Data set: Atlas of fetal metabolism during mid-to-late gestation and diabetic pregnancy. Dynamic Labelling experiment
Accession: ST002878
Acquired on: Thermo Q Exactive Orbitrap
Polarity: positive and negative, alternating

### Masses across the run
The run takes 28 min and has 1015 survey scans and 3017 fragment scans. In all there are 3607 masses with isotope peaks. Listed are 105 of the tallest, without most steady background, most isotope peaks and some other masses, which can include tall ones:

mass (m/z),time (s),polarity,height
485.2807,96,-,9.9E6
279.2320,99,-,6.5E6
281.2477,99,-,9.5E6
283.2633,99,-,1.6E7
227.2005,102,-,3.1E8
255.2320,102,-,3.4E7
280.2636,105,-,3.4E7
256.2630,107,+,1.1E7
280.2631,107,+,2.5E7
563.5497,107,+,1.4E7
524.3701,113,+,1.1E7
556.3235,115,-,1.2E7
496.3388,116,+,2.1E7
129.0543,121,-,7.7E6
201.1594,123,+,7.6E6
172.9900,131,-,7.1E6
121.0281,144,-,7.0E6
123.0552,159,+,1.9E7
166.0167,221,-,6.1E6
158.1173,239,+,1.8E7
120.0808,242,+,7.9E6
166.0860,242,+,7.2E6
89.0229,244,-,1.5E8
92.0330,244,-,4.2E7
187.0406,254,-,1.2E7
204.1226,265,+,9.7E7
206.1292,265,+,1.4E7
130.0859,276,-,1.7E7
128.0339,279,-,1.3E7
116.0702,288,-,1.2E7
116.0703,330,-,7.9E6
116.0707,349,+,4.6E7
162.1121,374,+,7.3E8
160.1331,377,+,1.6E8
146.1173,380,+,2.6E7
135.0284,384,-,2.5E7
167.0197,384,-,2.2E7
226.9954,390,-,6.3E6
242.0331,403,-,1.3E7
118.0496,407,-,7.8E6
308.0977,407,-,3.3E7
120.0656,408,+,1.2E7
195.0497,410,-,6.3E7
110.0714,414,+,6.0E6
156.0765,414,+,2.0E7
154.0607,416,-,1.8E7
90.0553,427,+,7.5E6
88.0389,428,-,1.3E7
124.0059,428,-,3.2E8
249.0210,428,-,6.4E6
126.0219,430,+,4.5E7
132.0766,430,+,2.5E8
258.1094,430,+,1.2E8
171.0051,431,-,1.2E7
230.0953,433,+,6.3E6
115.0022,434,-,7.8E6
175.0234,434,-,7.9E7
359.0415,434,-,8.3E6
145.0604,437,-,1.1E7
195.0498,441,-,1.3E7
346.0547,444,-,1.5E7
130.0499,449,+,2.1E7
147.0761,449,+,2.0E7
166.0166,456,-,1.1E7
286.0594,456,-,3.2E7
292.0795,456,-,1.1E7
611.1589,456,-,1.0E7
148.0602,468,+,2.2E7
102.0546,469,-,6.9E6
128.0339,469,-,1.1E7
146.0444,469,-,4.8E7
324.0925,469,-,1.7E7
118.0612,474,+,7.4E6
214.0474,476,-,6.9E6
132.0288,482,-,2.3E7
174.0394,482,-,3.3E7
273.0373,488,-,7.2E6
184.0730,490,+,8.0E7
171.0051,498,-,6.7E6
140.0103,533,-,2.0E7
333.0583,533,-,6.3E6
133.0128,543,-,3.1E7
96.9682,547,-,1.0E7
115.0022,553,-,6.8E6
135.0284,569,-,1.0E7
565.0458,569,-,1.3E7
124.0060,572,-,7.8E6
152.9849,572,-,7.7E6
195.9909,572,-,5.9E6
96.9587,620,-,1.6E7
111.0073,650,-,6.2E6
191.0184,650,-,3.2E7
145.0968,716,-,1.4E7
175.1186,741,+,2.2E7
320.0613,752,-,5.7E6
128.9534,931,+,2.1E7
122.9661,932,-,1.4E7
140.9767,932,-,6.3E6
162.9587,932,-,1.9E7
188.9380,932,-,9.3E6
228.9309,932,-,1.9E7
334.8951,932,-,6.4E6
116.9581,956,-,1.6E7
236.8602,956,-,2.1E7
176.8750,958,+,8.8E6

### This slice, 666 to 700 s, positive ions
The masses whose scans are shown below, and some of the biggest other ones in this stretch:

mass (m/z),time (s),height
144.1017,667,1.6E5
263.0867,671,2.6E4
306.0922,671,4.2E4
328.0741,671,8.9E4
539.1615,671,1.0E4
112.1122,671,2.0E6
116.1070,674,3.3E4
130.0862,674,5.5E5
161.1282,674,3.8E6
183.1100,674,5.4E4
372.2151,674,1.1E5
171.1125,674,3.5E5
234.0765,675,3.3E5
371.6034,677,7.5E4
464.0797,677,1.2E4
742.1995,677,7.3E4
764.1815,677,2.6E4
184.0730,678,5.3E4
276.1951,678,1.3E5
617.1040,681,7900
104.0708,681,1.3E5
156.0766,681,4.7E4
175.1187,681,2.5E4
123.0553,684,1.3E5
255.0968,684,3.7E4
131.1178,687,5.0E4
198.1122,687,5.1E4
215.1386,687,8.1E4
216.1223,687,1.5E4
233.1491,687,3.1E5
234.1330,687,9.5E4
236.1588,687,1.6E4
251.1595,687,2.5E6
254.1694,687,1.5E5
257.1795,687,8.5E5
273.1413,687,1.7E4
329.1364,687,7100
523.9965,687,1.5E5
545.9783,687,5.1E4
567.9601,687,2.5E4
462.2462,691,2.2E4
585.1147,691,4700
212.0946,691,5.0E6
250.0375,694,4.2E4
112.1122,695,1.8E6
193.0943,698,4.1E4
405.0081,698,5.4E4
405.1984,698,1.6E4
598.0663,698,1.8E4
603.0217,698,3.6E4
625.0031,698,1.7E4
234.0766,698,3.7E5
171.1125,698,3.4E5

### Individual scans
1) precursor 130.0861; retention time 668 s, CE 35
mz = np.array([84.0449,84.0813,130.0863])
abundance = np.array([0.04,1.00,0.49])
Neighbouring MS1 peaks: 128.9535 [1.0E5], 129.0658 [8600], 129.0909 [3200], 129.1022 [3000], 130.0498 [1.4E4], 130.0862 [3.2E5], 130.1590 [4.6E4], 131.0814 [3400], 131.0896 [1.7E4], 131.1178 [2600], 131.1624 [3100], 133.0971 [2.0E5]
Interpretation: Neutral losses: CH2O2 to 84.0813. C6H12NO2+; most likely C6H11NO2 as [M+H]+. No structure assigned. (p = 0.82).
Structure candidates for C6H11NO2 [M+H]+, most likely first:
- 0.10 Pipecolic acid, O=C(O)C1CCCCN1
- 0.90 other

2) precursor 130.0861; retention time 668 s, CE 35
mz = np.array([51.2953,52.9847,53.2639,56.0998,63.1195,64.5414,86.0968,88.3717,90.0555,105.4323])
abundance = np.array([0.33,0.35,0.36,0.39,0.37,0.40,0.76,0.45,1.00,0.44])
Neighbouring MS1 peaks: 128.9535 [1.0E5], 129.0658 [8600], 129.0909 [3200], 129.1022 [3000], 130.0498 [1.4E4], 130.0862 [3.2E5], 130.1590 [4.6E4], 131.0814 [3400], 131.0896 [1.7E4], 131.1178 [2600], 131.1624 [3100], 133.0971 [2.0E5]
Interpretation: Neutral losses: CO2 to 86.0968. Ion formula C6H12NO2+; adduct and structure open. Some main peaks are unassigned, so the spectrum may be mixed.

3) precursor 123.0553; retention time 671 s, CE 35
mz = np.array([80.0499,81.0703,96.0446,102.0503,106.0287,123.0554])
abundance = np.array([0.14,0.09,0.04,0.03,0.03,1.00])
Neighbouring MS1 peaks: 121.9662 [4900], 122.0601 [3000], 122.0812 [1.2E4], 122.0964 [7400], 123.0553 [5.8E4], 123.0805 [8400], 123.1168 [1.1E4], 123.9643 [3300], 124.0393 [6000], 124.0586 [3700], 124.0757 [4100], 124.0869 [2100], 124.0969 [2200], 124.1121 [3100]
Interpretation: Neutral losses: NH3 to 106.0287, HCN to 96.0446, HNCO to 80.0499. Likely Nicotinamide, NC(=O)c1cccnc1 (C6H6N2O, [M+H]+). (p = 0.75). Class: Pyridines and derivatives.
Structure candidates for C6H6N2O [M+H]+, most likely first:
- 0.75 Nicotinamide, NC(=O)c1cccnc1
- 0.13 4H-pyridine-4-carboxamide, NC(=O)C1C=C=NC=C1
- 0.05 5-methanimidoyl-1H-pyridin-2-one, N=Cc1ccc(=O)[nH]c1
- 0.07 other

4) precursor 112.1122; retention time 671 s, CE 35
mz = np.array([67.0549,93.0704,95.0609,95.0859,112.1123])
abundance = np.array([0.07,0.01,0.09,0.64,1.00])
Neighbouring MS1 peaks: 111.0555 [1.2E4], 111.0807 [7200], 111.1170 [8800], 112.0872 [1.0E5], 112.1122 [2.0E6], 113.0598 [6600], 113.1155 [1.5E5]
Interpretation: Ion formula C7H14N+; adduct and structure open. (p = 1.00)

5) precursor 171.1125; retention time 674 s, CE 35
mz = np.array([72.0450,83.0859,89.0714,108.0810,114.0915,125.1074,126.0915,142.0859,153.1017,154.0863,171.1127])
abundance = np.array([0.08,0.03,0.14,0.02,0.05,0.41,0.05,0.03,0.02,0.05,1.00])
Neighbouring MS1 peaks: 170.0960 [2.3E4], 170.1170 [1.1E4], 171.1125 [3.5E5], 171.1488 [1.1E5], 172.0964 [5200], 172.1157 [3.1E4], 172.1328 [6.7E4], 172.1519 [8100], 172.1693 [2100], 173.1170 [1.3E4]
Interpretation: Ion formula C8H15N2O2+; adduct and structure open. (p = 0.99)

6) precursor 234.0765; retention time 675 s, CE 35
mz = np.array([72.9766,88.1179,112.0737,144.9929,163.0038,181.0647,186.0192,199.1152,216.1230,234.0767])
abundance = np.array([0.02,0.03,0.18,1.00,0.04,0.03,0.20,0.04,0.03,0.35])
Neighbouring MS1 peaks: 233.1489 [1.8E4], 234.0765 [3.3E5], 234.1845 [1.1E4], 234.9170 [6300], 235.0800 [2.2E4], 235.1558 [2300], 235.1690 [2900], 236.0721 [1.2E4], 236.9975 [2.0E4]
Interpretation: Tentatively C[N+](C)(CCO)CCCS(=O)(=O)[O-] (C7H17NO4S, [M+Na]+). (p = 0.52). Class: Organic sulfonic acids and derivatives.
Structure candidates for C7H17NO4S [M+Na]+, most likely first:
- 0.52 C[N+](C)(CCO)CCCS(=O)(=O)[O-]
- 0.48 other

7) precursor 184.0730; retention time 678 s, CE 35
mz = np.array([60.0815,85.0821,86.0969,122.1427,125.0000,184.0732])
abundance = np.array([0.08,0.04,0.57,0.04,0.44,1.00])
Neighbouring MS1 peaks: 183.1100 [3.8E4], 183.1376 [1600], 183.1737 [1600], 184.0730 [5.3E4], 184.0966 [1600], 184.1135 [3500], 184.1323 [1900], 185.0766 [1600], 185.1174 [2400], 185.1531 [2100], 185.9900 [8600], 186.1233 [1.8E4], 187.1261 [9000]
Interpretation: Ion formula C5H15NO4P+; adduct and structure open. (p = 1.00)

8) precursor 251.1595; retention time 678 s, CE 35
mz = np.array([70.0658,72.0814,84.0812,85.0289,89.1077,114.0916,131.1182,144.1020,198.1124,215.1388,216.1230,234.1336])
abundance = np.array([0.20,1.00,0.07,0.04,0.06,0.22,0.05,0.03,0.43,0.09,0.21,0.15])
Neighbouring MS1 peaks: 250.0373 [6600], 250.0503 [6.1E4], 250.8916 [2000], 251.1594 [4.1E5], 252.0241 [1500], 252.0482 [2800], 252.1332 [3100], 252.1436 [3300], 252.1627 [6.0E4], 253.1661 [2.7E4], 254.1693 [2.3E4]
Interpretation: C10H23N2O5+; most likely C10H22N2O5 as [M+H]+. No structure assigned. (p = 0.98). Class: Organooxygen compounds.
Structure candidates for C10H22N2O5 [M+H]+, most likely first:
- 0.05 NCCCCNCC(=O)C(O)C(O)C(O)CO (in silico)
- 0.04 NCCCCNC1C(O)OC(CO)C(O)C1O (in silico)
- 0.04 NCCCCNCC1(O)OC(CO)C(O)C1O (in silico)
- 0.03 NCCCCNC(C=O)C(O)C(O)C(O)CO (in silico)
- 0.84 other

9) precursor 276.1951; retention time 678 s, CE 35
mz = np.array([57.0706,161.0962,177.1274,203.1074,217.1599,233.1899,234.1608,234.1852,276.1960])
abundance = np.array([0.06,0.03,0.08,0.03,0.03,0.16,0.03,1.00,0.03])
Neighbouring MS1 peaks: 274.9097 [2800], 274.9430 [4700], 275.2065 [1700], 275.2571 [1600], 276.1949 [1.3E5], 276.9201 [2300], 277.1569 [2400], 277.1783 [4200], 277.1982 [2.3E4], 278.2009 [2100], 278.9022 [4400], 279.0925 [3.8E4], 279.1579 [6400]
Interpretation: Ion formula C17H26NO2+; adduct and structure open. (p = 0.99)

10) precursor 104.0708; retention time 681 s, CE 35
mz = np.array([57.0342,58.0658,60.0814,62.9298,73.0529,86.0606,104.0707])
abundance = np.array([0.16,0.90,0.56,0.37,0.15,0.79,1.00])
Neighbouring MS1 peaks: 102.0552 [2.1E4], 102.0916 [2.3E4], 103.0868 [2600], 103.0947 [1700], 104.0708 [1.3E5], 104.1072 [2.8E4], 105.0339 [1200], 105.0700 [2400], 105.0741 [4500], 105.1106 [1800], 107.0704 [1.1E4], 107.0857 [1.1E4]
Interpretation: Neutral losses: H2O to 86.0606, CO2 to 60.0814, CH2O2 to 58.0658. Likely 3-aminoisobutanoic acid, CC(CN)C(=O)O or a close isomer (C4H9NO2, [M+H]+). (p = 0.81). Class: Carboxylic acids and derivatives.
Structure candidates for C4H9NO2 [M+H]+, most likely first:
- 0.45 3-aminoisobutanoic acid, CC(CN)C(=O)O
- 0.55 other

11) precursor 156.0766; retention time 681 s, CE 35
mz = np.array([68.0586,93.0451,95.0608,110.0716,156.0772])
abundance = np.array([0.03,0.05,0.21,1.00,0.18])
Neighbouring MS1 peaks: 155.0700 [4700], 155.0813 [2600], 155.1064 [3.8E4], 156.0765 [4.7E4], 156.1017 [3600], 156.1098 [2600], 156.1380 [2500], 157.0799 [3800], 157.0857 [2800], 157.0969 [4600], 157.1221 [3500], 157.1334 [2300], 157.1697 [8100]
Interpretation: Neutral losses: CH2O2 to 110.0716. C6H10N3O2+; most likely C6H9N3O2 as [M+H]+. No structure assigned. (p = 0.77).
Structure candidates for C6H9N3O2 [M+H]+, most likely first:
- 0.38 histidine, NC(Cc1c[nH]cn1)C(=O)O
- 0.05 3-Imidazolyl-alanine, NC(Cc1ncc[nH]1)C(=O)O
- 0.57 other

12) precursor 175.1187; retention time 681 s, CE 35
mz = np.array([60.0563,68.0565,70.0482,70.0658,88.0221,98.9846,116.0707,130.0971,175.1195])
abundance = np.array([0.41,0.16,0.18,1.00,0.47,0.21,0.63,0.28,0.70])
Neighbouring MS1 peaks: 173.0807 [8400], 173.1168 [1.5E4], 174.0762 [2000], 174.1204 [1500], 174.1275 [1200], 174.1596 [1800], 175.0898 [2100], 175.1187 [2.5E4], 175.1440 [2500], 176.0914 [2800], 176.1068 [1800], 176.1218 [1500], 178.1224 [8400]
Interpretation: Neutral losses: CH3NO to 130.0971. Tentatively Arginine, NC(N)=NCCCC(N)C(=O)O (C6H14N4O2, [M+H]+). (p = 0.67). Class: Carboxylic acids and derivatives.
Structure candidates for C6H14N4O2 [M+H]+, most likely first:
- 0.67 Arginine, NC(N)=NCCCC(N)C(=O)O
- 0.33 other

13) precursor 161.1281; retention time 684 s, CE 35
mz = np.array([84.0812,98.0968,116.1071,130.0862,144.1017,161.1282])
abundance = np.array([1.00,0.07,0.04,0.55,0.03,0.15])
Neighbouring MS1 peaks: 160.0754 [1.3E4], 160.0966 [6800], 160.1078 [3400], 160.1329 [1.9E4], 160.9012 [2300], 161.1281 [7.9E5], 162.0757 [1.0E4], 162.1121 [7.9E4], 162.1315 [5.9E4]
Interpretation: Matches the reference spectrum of N-Methyllysine. Formula C7H16N2O2, ion [M+H]+, structure CNCCCCC(N)C(=O)O. Compound class: Organic acids and derivatives > Carboxylic acids and derivatives.

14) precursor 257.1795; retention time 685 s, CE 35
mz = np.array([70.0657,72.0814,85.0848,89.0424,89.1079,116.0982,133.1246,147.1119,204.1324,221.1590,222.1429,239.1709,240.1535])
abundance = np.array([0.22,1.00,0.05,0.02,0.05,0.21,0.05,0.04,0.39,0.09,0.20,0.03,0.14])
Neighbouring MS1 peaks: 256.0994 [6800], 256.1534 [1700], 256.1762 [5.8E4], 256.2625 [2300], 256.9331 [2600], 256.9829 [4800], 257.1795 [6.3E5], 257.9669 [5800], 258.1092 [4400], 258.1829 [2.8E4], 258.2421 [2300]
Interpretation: Neutral losses: NH3 to 240.1535, H2O + NH3 to 222.1429. By mass alone: 72.0814 C4H10N+, 70.0657 C4H8N+.

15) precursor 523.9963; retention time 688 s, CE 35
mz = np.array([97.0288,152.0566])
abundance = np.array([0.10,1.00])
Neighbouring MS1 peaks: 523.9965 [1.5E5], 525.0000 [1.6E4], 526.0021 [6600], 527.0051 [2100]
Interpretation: Likely Guanosine triphosphate, Nc1nc2c(ncn2C2OC(COP(=O)(O)OP(=O)(O)OP(=O)(O)O)C(O)C2O)c(=O)[nH]1 (C10H16N5O14P3, [M+H]+). (p = 0.71). Class: Purine nucleotides.
Structure candidates for C10H16N5O14P3 [M+H]+, most likely first:
- 0.71 Guanosine triphosphate, Nc1nc2c(ncn2C2OC(COP(=O)(O)OP(=O)(O)OP(=O)(O)O)C(O)C2O)c(=O)[nH]1
- 0.29 other

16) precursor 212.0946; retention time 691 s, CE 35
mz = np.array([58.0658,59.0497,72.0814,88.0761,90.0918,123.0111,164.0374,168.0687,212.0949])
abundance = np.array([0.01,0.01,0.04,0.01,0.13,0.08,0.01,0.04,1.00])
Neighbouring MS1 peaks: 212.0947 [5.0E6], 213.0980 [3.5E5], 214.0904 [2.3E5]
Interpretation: Ion formula C7H18NO4S+; adduct and structure open. (p = 1.00)

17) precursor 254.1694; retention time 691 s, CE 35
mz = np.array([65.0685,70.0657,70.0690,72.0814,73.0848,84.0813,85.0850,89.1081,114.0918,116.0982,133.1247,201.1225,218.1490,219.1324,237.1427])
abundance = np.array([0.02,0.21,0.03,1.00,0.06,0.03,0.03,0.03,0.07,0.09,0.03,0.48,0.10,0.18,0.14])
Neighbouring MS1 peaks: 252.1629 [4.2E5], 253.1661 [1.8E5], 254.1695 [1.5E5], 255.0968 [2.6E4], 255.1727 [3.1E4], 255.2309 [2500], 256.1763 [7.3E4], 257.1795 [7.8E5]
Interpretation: Neutral losses: NH3 to 237.1427, H2O + NH3 to 219.1324. By mass alone: 72.0814 C4H10N+, 70.0657 C4H8N+. Formula candidates: C9H24N3O5+, score 0.14.

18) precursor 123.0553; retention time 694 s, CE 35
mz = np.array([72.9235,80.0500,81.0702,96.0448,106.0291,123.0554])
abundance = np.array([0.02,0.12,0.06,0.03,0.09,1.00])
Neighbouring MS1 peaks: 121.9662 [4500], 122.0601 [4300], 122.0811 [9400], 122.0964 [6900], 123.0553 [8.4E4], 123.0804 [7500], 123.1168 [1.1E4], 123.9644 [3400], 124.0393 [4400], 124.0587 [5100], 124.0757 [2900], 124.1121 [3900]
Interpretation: Neutral losses: NH3 to 106.0291, HCN to 96.0448, HNCO to 80.0500. Likely Nicotinamide, NC(=O)c1cccnc1 or a close isomer (C6H6N2O, [M+H]+). (p = 0.76). Class: Pyridines and derivatives.
Structure candidates for C6H6N2O [M+H]+, most likely first:
- 0.42 Nicotinamide, NC(=O)c1cccnc1
- 0.13 4H-pyridine-4-carboxamide, NC(=O)C1C=C=NC=C1
- 0.04 5-methanimidoyl-1H-pyridin-2-one, N=Cc1ccc(=O)[nH]c1
- 0.41 other

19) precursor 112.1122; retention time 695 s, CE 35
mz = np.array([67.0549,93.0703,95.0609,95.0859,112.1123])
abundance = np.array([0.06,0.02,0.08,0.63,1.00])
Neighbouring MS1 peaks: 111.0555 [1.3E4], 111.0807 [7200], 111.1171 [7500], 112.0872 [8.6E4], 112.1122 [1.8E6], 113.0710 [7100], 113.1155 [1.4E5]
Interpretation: Ion formula C7H14N+; adduct and structure open. (p = 1.00)

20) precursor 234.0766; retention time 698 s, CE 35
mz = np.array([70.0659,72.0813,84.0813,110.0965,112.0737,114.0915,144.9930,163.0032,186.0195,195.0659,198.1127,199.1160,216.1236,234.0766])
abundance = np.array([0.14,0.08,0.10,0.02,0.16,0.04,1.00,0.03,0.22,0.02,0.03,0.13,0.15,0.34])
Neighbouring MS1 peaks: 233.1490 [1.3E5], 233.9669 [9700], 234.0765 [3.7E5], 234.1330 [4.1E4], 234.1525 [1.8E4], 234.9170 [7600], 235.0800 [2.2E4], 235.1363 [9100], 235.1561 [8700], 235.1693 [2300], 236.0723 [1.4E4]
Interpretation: C7H17NNaO4S+; most likely C7H17NO4S as [M+Na]+. No structure assigned. (p = 0.96). Class: Organic sulfonic acids and derivatives.
Structure candidates for C7H17NO4S [M+Na]+, most likely first:
- 0.35 C[N+](C)(CCO)CCCS(=O)(=O)[O-]
- 0.05 3-[2-hydroxypropyl(methyl)amino]propane-1-sulfonic acid, CC(O)CN(C)CCCS(=O)(=O)O
- 0.03 CC[N+]([O-])(CC)CCCS(=O)(=O)O (in silico)
- 0.57 other

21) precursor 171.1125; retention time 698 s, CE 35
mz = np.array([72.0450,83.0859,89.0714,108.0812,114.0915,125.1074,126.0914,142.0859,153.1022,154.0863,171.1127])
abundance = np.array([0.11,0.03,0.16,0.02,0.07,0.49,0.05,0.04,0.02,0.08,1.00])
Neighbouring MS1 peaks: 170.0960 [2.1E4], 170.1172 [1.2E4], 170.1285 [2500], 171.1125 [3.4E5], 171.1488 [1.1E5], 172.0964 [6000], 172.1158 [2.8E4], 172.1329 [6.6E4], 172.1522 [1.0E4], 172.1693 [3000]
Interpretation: Ion formula C8H15N2O2+; adduct and structure open. (p = 0.99)

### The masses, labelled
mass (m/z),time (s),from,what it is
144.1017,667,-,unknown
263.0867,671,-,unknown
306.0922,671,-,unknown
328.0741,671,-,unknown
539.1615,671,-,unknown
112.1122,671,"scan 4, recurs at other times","C7H14N+ (perhaps background, or a peak's tail)"
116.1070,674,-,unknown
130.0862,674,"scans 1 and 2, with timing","C6H12NO2+, probably an in-source fragment of the molecule that gives 161.1282 (putatively N-Methyllysine)"
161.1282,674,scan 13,"putatively N-Methyllysine, C7H16N2O2 [M+H]+"
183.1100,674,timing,probably [M+Na]+ of the molecule that gives 161.1282 (putatively N-Methyllysine)
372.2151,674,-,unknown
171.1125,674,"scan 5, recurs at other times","C8H15N2O2+ (perhaps background, or a peak's tail)"
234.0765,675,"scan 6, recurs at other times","tentatively C[N+](C)(CCO)CCCS(=O)(=O)[O-], C7H17NO4S [M+Na]+, usually a lab contaminant (perhaps background, or a peak's tail)"
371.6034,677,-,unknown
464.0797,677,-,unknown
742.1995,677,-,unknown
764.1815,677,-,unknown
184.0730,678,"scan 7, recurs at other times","C5H15NO4P+ (perhaps background, or a peak's tail)"
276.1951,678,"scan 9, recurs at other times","C17H26NO2+ (perhaps background, or a peak's tail)"
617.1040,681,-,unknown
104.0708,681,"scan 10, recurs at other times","likely 3-aminoisobutanoic acid or an isomer, C4H9NO2 [M+H]+ (perhaps background, or a peak's tail)"
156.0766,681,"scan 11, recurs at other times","probably C6H9N3O2 [M+H]+ (perhaps background, or a peak's tail)"
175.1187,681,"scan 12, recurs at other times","tentatively Arginine, C6H14N4O2 [M+H]+ (perhaps background, or a peak's tail)"
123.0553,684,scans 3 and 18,"likely Nicotinamide, C6H6N2O [M+H]+"
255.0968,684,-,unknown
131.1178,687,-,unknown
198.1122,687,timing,probably an in-source fragment of the molecule that gives 251.1595 (C10H22N2O5)
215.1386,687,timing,probably [M+H-2H2O]+ of the molecule that gives 251.1595 (C10H22N2O5)
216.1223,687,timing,probably an in-source fragment of the molecule that gives 251.1595 (C10H22N2O5)
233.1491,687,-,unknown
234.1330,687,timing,probably [M+H-NH3]+ of the molecule that gives 251.1595 (C10H22N2O5)
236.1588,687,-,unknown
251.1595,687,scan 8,probably C10H22N2O5 [M+H]+
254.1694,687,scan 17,unknown
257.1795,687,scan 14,unknown
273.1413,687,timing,probably [M+Na]+ of the molecule that gives 251.1595 (C10H22N2O5)
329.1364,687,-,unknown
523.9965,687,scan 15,"likely Guanosine triphosphate, C10H16N5O14P3 [M+H]+"
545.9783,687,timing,probably [M+Na]+ of the molecule that gives 523.9965 (likely Guanosine triphosphate)
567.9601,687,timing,probably [M+2Na-H]+ of the molecule that gives 523.9965 (likely Guanosine triphosphate)
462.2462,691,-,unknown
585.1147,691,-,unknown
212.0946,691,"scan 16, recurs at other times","C7H18NO4S+ (perhaps background, or a peak's tail)"
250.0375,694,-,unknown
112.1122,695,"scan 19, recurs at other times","C7H14N+ (perhaps background, or a peak's tail)"
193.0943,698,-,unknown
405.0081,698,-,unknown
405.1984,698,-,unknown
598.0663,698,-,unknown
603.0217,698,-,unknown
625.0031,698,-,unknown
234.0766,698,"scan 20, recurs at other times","probably C7H17NO4S [M+Na]+ (perhaps background, or a peak's tail)"
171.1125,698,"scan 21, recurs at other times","C8H15N2O2+ (perhaps background, or a peak's tail)"

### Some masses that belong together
- At 674 s, 3 masses probably come from one molecule, putatively N-Methyllysine (C7H16N2O2): 161.1282 [M+H]+, 183.1100 [M+Na]+ and 130.0862 fragment.
- At 687 s, 3 masses probably come from one molecule, likely Guanosine triphosphate (C10H16N5O14P3): 523.9965 [M+H]+, 545.9783 [M+Na]+ and 567.9601 [M+2Na-H]+.
- At 687 s, 6 masses probably come from one molecule, C10H22N2O5: 251.1595 [M+H]+, 273.1413 [M+Na]+, 215.1386 [M+H-2H2O]+, 234.1330 [M+H-NH3]+, 198.1122 fragment and 216.1223 fragment.